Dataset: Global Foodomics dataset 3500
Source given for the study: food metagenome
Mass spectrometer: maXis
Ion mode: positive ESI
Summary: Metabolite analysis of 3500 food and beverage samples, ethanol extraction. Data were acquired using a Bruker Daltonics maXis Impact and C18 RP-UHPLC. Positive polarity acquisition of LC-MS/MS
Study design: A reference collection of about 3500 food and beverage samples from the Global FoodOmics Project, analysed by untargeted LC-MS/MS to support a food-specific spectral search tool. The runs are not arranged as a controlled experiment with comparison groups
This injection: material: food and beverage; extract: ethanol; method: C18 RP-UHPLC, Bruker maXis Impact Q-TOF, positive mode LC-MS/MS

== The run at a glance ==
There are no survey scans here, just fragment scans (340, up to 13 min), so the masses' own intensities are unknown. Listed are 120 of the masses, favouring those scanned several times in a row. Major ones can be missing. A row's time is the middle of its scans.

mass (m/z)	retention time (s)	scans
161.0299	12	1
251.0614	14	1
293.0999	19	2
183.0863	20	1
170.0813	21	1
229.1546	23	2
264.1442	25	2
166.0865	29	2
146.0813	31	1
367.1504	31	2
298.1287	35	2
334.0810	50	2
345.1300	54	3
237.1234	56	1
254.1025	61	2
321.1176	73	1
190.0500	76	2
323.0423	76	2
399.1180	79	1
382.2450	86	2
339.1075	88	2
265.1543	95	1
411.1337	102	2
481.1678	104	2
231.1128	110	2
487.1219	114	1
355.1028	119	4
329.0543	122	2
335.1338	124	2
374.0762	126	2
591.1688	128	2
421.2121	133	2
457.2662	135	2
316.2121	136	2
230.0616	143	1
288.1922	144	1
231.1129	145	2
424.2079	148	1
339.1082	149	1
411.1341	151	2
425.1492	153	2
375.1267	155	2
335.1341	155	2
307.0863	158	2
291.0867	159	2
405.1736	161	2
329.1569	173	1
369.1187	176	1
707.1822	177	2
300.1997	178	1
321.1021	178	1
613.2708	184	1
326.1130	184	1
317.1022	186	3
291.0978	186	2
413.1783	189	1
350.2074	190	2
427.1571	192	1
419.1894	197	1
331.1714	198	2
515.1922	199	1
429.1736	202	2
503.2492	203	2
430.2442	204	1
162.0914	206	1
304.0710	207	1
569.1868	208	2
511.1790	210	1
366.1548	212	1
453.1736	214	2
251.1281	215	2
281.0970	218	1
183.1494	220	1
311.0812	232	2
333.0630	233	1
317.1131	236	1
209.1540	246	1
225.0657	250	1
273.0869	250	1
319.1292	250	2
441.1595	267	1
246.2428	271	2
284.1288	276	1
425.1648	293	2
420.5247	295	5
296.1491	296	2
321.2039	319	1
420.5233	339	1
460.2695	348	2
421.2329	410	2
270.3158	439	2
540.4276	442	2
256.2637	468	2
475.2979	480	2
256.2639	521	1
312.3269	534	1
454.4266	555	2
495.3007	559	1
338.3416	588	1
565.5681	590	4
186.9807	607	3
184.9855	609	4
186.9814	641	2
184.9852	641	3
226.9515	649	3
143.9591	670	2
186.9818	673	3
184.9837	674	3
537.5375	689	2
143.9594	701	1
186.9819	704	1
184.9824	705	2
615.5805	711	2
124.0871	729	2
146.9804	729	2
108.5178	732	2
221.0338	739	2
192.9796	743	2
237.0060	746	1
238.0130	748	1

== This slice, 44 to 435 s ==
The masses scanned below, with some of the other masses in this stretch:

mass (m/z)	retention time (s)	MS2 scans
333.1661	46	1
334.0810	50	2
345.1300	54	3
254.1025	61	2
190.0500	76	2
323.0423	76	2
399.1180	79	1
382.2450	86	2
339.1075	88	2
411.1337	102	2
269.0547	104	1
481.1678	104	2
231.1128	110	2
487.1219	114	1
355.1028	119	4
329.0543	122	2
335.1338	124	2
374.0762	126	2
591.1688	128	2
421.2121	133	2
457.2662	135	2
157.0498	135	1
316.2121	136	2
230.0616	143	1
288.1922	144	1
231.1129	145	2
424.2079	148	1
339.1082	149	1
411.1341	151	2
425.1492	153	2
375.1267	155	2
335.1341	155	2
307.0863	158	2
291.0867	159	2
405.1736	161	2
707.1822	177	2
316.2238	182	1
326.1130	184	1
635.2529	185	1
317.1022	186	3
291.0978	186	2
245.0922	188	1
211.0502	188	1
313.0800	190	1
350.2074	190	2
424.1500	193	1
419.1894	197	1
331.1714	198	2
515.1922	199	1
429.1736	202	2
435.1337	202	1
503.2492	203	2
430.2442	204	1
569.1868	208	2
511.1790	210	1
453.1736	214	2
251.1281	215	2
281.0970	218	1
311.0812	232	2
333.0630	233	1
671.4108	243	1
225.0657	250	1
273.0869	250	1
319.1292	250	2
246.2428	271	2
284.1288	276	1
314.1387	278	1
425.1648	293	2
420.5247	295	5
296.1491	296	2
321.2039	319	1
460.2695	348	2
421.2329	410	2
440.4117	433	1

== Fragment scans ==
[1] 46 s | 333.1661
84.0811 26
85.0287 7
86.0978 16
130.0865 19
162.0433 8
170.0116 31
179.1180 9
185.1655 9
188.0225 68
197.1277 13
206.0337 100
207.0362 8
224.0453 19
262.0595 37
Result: Losses from the precursor: C8H13NO5 to 130.0865. By mass alone: 130.0865 C6H12NO2+, 85.0287 C4H5O2+, 84.0811 C5H10N+.

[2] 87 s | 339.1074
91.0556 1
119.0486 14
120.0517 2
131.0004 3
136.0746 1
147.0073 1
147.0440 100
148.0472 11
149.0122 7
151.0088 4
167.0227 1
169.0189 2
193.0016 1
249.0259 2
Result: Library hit: 1,3,4-trihydroxy-5-[(E)-3-(4-hydroxyphenyl)prop-2-enoyl]oxycyclohexane-1-carboxylic acid; C16H18O8; [M+H]+; O=C(C=Cc1ccc(O)cc1)OC1CC(O)(C(=O)O)CC(O)C1O. Ambiguous: 4-P-Coumaroylquinic acid (O=C(C=Cc1ccc(O)cc1)OC1C(O)CC(O)(C(=O)O)CC1O) fits too. Compound class: Organic oxygen compounds / Organooxygen compounds.
Peak formulas, by exact mass:
- 119.0486 C8H7O+
- 147.0440 C9H7O2+

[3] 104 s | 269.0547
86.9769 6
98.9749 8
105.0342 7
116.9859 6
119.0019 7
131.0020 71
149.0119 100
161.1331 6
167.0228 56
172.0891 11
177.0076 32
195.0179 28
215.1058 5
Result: Reads as metal adduct ion.

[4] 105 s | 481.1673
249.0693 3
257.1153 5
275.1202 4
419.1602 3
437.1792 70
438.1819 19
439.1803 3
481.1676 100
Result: C21H30NaO11+; most likely C21H30O11 as [M+Na]+. No structure assigned.
Peak formulas, by exact mass:
- 257.1153 C14H18NaO3+
- 437.1792 C20H30NaO9+ (loss of CO2)
- 481.1676 C21H30NaO11+ precursor

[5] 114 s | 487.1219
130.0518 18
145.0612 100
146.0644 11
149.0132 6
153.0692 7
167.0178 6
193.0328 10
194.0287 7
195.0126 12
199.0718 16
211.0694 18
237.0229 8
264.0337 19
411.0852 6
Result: By mass alone: 145.0612 C5H9N2O3+.

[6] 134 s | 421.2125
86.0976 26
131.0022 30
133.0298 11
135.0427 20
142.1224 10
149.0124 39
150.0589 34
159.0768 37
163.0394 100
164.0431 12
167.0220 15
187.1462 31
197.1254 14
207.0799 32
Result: C17H33N4O6S+; most likely C17H32N4O6S as [M+H]+. No structure assigned. Class: Polypeptides.
Candidates for C17H32N4O6S [M+H]+, with the chance of each:
- CSCCC(NC(=O)CNC(=O)C(NC(=O)C(N)CC(C)C)C(C)O)C(=O)O (in silico), p=6%
- CCC(C)C(N)C(=O)NC(C(=O)NCC(=O)NC(CCSC)C(=O)O)C(C)O (in silico), p=4%
- not listed, p=90%
Peak formulas, by exact mass:
- 135.0427 C6H5N3O+•
- 142.1224 C8H16NO+
- 150.0589 C5H12NO2S+
- 159.0768 C6H11N2O3+
- 163.0394 C9H7O3+
- 167.0220 C7H5NO4+•
- 197.1254 C5H17N4O4+

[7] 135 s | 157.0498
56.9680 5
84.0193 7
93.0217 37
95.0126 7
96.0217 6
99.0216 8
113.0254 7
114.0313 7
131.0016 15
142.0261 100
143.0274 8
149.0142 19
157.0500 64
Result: C7H9O4+; most likely C7H8O4 as [M+H]+. No structure assigned. Class: Pyrans.
Candidates for C7H8O4 [M+H]+, with the chance of each:
- 2,3-dimethoxypyran-4-one, COc1occc(=O)c1OC, p=17%
- 5-hydroxy-3-methoxy-2-methylpyran-4-one, COc1c(C)occ(O)c1=O (in silico), p=4%
- not listed, p=79%
Peak formulas, by exact mass:
- 95.0126 C5H3O2+ (loss of C2H6O2)
- 142.0261 C6H6O4+•
- 157.0500 C7H9O4+ precursor

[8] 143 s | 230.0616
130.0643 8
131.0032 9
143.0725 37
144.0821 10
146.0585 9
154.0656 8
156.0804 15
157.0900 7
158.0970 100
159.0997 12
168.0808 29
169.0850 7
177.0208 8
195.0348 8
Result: By mass alone: 156.0804 C11H10N+, 154.0656 C11H8N+.

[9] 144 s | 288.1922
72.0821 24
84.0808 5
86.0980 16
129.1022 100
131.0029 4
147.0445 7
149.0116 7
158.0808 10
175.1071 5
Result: C13H26N3O4+; most likely C13H25N3O4 as [M+H]+. No structure assigned. Class: Carboxylic acids and derivatives.
Candidates for C13H25N3O4 [M+H]+, with the chance of each:
- Gly-Val-Leu, CC(C)CC(NC(=O)C(NC(=O)CN)C(C)C)C(=O)O, p=32%
- Gly-Val-Ile, CCC(C)C(NC(=O)C(NC(=O)CN)C(C)C)C(=O)O, p=7%
- not listed, p=61%
Peak formulas, by exact mass:
- 84.0808 C5H10N+
- 129.1022 C6H13N2O+
- 147.0445 C9H7O2+
- 158.0808 C7H12NO3+
- 175.1071 C7H15N2O3+

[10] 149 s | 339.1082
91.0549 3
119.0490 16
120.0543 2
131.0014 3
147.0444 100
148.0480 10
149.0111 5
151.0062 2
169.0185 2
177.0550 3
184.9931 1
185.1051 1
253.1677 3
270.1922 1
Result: Ion formula probably C16H19O8+. Another ion of the same compound would help confirm this.
Peak formulas, by exact mass:
- 119.0490 C8H7O+
- 147.0444 C9H7O2+

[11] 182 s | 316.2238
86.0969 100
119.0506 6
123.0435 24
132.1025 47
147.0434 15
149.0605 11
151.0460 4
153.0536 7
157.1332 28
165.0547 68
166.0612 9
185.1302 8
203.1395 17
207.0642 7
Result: C15H30N3O4+; most likely C15H29N3O4 as [M+H]+. No structure assigned.
Peak formulas, by exact mass:
- 86.0969 C5H12N+
- 123.0435 C7H7O2+
- 132.1025 C6H14NO2+
- 147.0434 C9H7O2+
- 149.0605 C9H9O2+
- 157.1332 C8H17N2O+
- 165.0547 C9H9O3+
- 166.0612 C7H8N3O2+
- 203.1395 C9H19N2O3+

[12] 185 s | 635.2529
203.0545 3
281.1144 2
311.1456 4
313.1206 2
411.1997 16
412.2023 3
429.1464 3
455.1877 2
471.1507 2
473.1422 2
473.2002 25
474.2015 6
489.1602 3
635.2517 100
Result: C26H44NaO16+; most likely C26H44O16 as [M+Na]+. No structure assigned.
Candidates for C26H44O16 [M+Na]+, with the chance of each:
- CC(CC=CCC(C)C(CC(=O)O)OC1OC(CO)C(O)C(O)C1O)C(CC(=O)O)OC1OC(CO)C(O)C(O)C1O, p=13%
- not listed, p=87%
Peak formulas, by exact mass:
- 203.0545 C8H11O6+
- 411.1997 C19H32NaO8+
- 455.1877 C20H32NaO10+
- 473.2002 C20H34NaO11+
- 489.1602 C19H30NaO13+
- 635.2517 C26H44NaO16+ precursor

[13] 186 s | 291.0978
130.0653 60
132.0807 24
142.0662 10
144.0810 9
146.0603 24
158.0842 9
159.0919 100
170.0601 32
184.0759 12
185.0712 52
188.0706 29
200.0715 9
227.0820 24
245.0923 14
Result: [M+H]+ of C14H14N2O5; best candidate, uncertain: Malonyltryptophan, O=C(O)CC(=O)NC(Cc1c[nH]c2ccccc12)C(=O)O. Class: Carboxylic acids and derivatives.
Candidates for C14H14N2O5 [M+H]+, with the chance of each:
- Malonyltryptophan, O=C(O)CC(=O)NC(Cc1c[nH]c2ccccc12)C(=O)O, p=67%
- not listed, p=33%
Peak formulas, by exact mass:
- 130.0653 C9H8N+
- 132.0807 C9H10N+
- 142.0662 C10H8N+
- 144.0810 C10H10N+
- 146.0603 C9H8NO+
- 159.0919 C10H11N2+
- 170.0601 C11H8NO+
- 184.0759 C12H10NO+
- 185.0712 C11H9N2O+
- 188.0706 C11H10NO2+
- 200.0715 C12H10NO2+ (loss of C2H5NO3)
- 227.0820 C13H11N2O2+ (loss of CH2O2 + H2O)
- 245.0923 C13H13N2O3+ (loss of CH2O2)

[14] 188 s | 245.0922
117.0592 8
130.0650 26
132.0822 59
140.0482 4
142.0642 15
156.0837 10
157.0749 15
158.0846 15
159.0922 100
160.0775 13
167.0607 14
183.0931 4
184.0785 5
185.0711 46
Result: Composition C13H13N2O3+; not identified further.
Candidates for C13H12N2O3 [M+H]+, with the chance of each:
- O=C(O)CC(=O)NC=Cc1c[nH]c2ccccc12 (in silico), p=10%
- 4-(1H-indol-3-yl)-2-oxopyrrolidine-3-carboxylic acid, O=C(O)C1C(=O)NCC1c1c[nH]c2ccccc12, p=8%
- not listed, p=82%
Peak formulas, by exact mass:
- 130.0650 C9H8N+
- 158.0846 C10H10N2+•
- 159.0922 C10H11N2+ (loss of C3H2O3)
- 167.0607 C11H7N2+ (loss of C2H6O3)
- 185.0711 C11H9N2O+ (loss of C2H4O2)

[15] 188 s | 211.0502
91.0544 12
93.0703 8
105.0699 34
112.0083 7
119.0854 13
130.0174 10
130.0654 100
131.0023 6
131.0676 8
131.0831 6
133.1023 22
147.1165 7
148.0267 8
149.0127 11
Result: By mass alone: 119.0854 C9H11+, 105.0699 C8H9+, 91.0544 C7H7+.

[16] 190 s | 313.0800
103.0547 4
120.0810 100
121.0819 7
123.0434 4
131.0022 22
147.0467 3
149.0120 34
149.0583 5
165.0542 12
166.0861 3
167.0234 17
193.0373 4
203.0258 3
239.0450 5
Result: Appears at about the same time as scan 13, and together they fit one molecule, C14H14N2O5, as [M+H]+ there and [M+Na]+ here. So this ion is probably C14H14N2NaO5+.
Peak formulas, by exact mass:
- 120.0810 C8H10N+
- 123.0434 C7H7O2+
- 149.0583 C7H10NaO2+
- 165.0542 C9H9O3+
- 239.0450 C13H7N2O3+

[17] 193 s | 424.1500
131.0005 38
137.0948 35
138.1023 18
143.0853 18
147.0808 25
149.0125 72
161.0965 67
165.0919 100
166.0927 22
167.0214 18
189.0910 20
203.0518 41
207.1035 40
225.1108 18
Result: By mass alone: 165.0919 C10H13O2+, 143.0853 C11H11+, 138.1023 C7H12N3+.

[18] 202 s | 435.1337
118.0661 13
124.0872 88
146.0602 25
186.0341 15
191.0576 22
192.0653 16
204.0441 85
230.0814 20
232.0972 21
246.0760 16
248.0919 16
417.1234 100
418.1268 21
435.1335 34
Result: C19H23N4O6S+; most likely C19H22N4O6S as [M+H]+. No structure assigned. Class: Benzene and substituted derivatives.
Peak formulas, by exact mass:
- 118.0661 C8H8N+
- 124.0872 C6H10N3+
- 146.0602 C9H8NO+
- 192.0653 C10H10NO3+
- 232.0972 C13H14NO3+
- 248.0919 C13H14NO4+
- 417.1234 C19H21N4O5S+ (loss of H2O)
- 435.1335 C19H23N4O6S+ precursor

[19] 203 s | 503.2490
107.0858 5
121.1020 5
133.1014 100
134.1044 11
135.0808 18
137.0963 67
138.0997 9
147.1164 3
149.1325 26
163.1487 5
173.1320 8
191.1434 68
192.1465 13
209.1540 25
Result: Composition C24H39O11+; not identified further. Class: Fatty Acyls.
Peak formulas, by exact mass:
- 107.0858 C8H11+
- 121.1020 C9H13+
- 133.1014 C10H13+
- 135.0808 C9H11O+
- 137.0963 C9H13O+
- 149.1325 C11H17+
- 163.1487 C12H19+
- 173.1320 C13H17+
- 191.1434 C13H19O+
- 209.1540 C13H21O2+

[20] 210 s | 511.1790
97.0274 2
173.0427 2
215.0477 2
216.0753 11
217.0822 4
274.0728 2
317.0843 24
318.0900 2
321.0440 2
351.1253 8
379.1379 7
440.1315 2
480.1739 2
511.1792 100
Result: C22H32NaO12+; most likely C22H32O12 as [M+Na]+. No structure assigned. Class: Organooxygen compounds.
Peak formulas, by exact mass:
- 173.0427 C5H10NaO5+
- 216.0753 C11H13NaO3+•
- 317.0843 C11H18NaO9+
- 321.0440 C9H14NaO11+
- 379.1379 C17H24NaO8+
- 511.1792 C22H32NaO12+ precursor

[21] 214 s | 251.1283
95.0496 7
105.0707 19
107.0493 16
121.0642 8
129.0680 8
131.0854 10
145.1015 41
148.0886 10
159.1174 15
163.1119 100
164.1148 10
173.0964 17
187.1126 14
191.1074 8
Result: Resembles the [M+H]+ spectrum of 3a-hydroxy-3,5a,9-trimethyl-3,4,5,6,7,9b-hexahydrobenzo[g][1]benzofuran-2,8-dione (CC1=C2C3OC(=O)C(C)C3(O)CCC2(C)CCC1=O, m/z 265.1434); the precursor differs by -CH2. Formula C14H18O4, [M+H]+. The formula is firmer than the structure.
Peak formulas, by exact mass:
- 95.0496 C6H7O+
- 105.0707 C8H9+
- 107.0493 C7H7O+
- 121.0642 C8H9O+
- 131.0854 C10H11+
- 145.1015 C11H13+
- 159.1174 C12H15+ (loss of C2H4O4)
- 163.1119 C11H15O+ (loss of C3H4O3)
- 173.0964 C12H13O+ (loss of C2H6O3)
- 187.1126 C13H15O+ (loss of CH2O2 + H2O)
- 191.1074 C12H15O2+ (loss of C2H4O2)

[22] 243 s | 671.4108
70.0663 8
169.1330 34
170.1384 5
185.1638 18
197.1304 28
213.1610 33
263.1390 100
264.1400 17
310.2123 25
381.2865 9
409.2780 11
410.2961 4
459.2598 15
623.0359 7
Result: C35H55N6O7+; most likely C35H54N6O7 as [M+H]+. No structure assigned.
Peak formulas, by exact mass:
- 169.1330 C9H17N2O+
- 213.1610 C11H21N2O2+
- 263.1390 C14H19N2O3+
- 310.2123 C16H28N3O3+
- 409.2780 C16H37N6O6+
- 459.2598 C24H35N4O5+

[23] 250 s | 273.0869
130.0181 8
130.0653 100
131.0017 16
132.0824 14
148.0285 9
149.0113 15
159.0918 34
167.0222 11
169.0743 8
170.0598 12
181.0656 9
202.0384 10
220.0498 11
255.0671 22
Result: Tentative formulas, best first: C14H13N2O4+, score 0.51. The first would be C14H12N2O4 as [M+H]+. Assuming C14H13N2O4+: assigned ions: 181.0656 C13H9O+, 170.0598 C11H8NO+, 159.0918 C10H11N2+, 130.0653 C9H8N+.

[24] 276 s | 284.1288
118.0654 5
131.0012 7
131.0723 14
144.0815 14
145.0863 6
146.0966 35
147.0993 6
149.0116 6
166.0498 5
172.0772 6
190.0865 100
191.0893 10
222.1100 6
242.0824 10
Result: C17H18NO3+; most likely C17H17NO3 as [M+H]+. No structure assigned.
Peak formulas, by exact mass:
- 118.0654 C8H8N+
- 131.0723 C9H9N+•
- 144.0815 C10H10N+
- 146.0966 C10H12N+
- 166.0498 C8H8NO3+
- 190.0865 C11H12NO2+ (loss of C6H6O)
- 242.0824 C14H12NO3+ (loss of C3H6)

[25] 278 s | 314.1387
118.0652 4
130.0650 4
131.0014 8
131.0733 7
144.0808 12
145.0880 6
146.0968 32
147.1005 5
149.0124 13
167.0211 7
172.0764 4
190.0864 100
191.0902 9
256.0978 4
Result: C18H20NO4+; most likely C18H19NO4 as [M+H]+. No structure assigned.
Peak formulas, by exact mass:
- 118.0652 C8H8N+
- 130.0650 C9H8N+
- 144.0808 C10H10N+
- 146.0968 C10H12N+
- 172.0764 C11H10NO+
- 190.0864 C11H12NO2+
- 256.0978 C15H14NO3+ (loss of C3H6O)

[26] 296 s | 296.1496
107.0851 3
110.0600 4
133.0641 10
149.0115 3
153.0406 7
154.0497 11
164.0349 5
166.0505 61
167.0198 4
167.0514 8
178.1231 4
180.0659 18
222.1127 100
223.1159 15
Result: C15H22NO5+; most likely C15H21NO5 as [M+H]+. No structure assigned. Class: Carboxylic acids and derivatives.
Peak formulas, by exact mass:
- 133.0641 C9H9O+
- 154.0497 C7H8NO3+
- 164.0349 C8H6NO3+
- 166.0505 C8H8NO3+
- 180.0659 C9H10NO3+
- 222.1127 C12H16NO3+ (loss of C3H6O2)

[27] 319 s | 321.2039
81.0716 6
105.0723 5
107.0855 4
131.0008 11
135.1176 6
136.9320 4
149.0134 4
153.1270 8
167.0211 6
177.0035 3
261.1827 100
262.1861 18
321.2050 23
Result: C17H30NaO4+; most likely C17H30O4 as [M+Na]+. No structure assigned.
Peak formulas, by exact mass:
- 135.1176 C10H15+
- 153.1270 C10H17O+
- 261.1827 C15H26NaO2+ (loss of C2H4O2)
- 321.2050 C17H30NaO4+ precursor

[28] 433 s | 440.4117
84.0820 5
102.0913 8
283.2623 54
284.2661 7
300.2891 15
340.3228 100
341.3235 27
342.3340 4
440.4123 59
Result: C27H54NO3+; most likely C27H53NO3 as [M+H]+. No structure assigned.
Candidates for C27H53NO3 [M+H]+, with the chance of each:
- CCCCCCCCCCCCCCCC(=O)OCCN1C(C)(C)CC(O)CC1(C)C (in silico), p=20%
- not listed, p=80%
Peak formulas, by exact mass:
- 102.0913 C5H12NO+
- 300.2891 C18H38NO2+
- 340.3228 C21H42NO2+
- 440.4123 C27H54NO3+ precursor

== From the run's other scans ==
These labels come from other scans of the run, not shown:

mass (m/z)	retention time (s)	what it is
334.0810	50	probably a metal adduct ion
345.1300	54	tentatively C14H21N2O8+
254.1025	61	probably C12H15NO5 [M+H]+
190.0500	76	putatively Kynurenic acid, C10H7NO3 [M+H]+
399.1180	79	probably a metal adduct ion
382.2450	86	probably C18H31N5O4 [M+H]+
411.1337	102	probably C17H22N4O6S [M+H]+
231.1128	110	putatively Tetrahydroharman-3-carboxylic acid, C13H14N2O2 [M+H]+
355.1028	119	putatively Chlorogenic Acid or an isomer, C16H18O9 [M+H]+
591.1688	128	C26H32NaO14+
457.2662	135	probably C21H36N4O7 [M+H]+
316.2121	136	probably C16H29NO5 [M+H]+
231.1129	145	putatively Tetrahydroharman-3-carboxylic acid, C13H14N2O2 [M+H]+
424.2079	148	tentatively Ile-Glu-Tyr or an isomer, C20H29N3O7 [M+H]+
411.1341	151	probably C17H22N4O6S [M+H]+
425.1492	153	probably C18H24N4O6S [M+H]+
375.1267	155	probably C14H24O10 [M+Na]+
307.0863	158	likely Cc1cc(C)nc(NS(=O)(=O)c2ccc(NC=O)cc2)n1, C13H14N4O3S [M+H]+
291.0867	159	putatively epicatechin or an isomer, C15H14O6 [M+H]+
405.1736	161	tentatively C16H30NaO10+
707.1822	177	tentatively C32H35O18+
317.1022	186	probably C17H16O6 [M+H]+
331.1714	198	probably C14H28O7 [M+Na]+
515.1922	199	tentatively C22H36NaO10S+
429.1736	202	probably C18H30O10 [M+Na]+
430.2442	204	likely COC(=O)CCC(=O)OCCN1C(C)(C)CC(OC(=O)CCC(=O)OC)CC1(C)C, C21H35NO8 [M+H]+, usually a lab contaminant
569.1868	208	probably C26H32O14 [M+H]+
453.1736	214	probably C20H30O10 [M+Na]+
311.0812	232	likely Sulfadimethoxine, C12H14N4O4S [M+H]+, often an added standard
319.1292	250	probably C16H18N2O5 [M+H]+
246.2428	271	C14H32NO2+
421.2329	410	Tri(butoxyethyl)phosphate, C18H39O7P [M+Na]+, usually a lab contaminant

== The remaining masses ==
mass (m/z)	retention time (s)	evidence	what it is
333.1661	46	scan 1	unlabelled
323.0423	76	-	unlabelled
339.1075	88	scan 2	putatively 1,3,4-trihydroxy-5-[(E)-3-(4-hydroxyphenyl)prop-2-enoyl]oxycyclohexane-1-carboxylic acid or an isomer, C16H18O8 [M+H]+
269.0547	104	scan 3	probably a metal adduct ion
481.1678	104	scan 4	probably C21H30O11 [M+Na]+
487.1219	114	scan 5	unlabelled
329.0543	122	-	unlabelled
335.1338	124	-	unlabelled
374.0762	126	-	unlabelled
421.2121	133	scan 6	probably C17H32N4O6S [M+H]+
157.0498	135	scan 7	probably C7H8O4 [M+H]+
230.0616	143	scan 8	unlabelled
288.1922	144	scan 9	probably C13H25N3O4 [M+H]+
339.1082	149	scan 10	tentatively C16H19O8+
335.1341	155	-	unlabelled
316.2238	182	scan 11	probably C15H29N3O4 [M+H]+
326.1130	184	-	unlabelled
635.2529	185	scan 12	probably C26H44O16 [M+Na]+
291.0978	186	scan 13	tentatively Malonyltryptophan, C14H14N2O5 [M+H]+
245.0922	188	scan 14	C13H13N2O3+
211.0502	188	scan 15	unlabelled
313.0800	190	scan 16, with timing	probably [M+Na]+ of the molecule that gives 291.0978 (tentatively Malonyltryptophan)
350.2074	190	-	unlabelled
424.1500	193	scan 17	unlabelled
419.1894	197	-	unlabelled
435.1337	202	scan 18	probably C19H22N4O6S [M+H]+
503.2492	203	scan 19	C24H39O11+
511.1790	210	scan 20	probably C22H32O12 [M+Na]+
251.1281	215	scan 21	probably C14H18O4 [M+H]+
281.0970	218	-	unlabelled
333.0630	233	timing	probably [M+Na]+ of the molecule that gives 311.0812 (likely Sulfadimethoxine), often an added standard
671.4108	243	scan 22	probably C35H54N6O7 [M+H]+
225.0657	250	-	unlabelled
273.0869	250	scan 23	unlabelled
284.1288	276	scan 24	probably C17H17NO3 [M+H]+
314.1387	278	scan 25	probably C18H19NO4 [M+H]+
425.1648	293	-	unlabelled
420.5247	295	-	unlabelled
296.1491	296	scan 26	probably C15H21NO5 [M+H]+
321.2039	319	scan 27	probably C17H30O4 [M+Na]+
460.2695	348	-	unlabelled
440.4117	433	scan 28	probably C27H53NO3 [M+H]+

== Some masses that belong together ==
- At 186 s, 2 masses probably come from one molecule, tentatively Malonyltryptophan (C14H14N2O5): 291.0978 [M+H]+ and 313.0800 [M+Na]+.
- At 232 s, 2 masses probably come from one molecule, likely Sulfadimethoxine (C12H14N4O4S), often an added standard: 311.0812 [M+H]+ and 333.0630 [M+Na]+.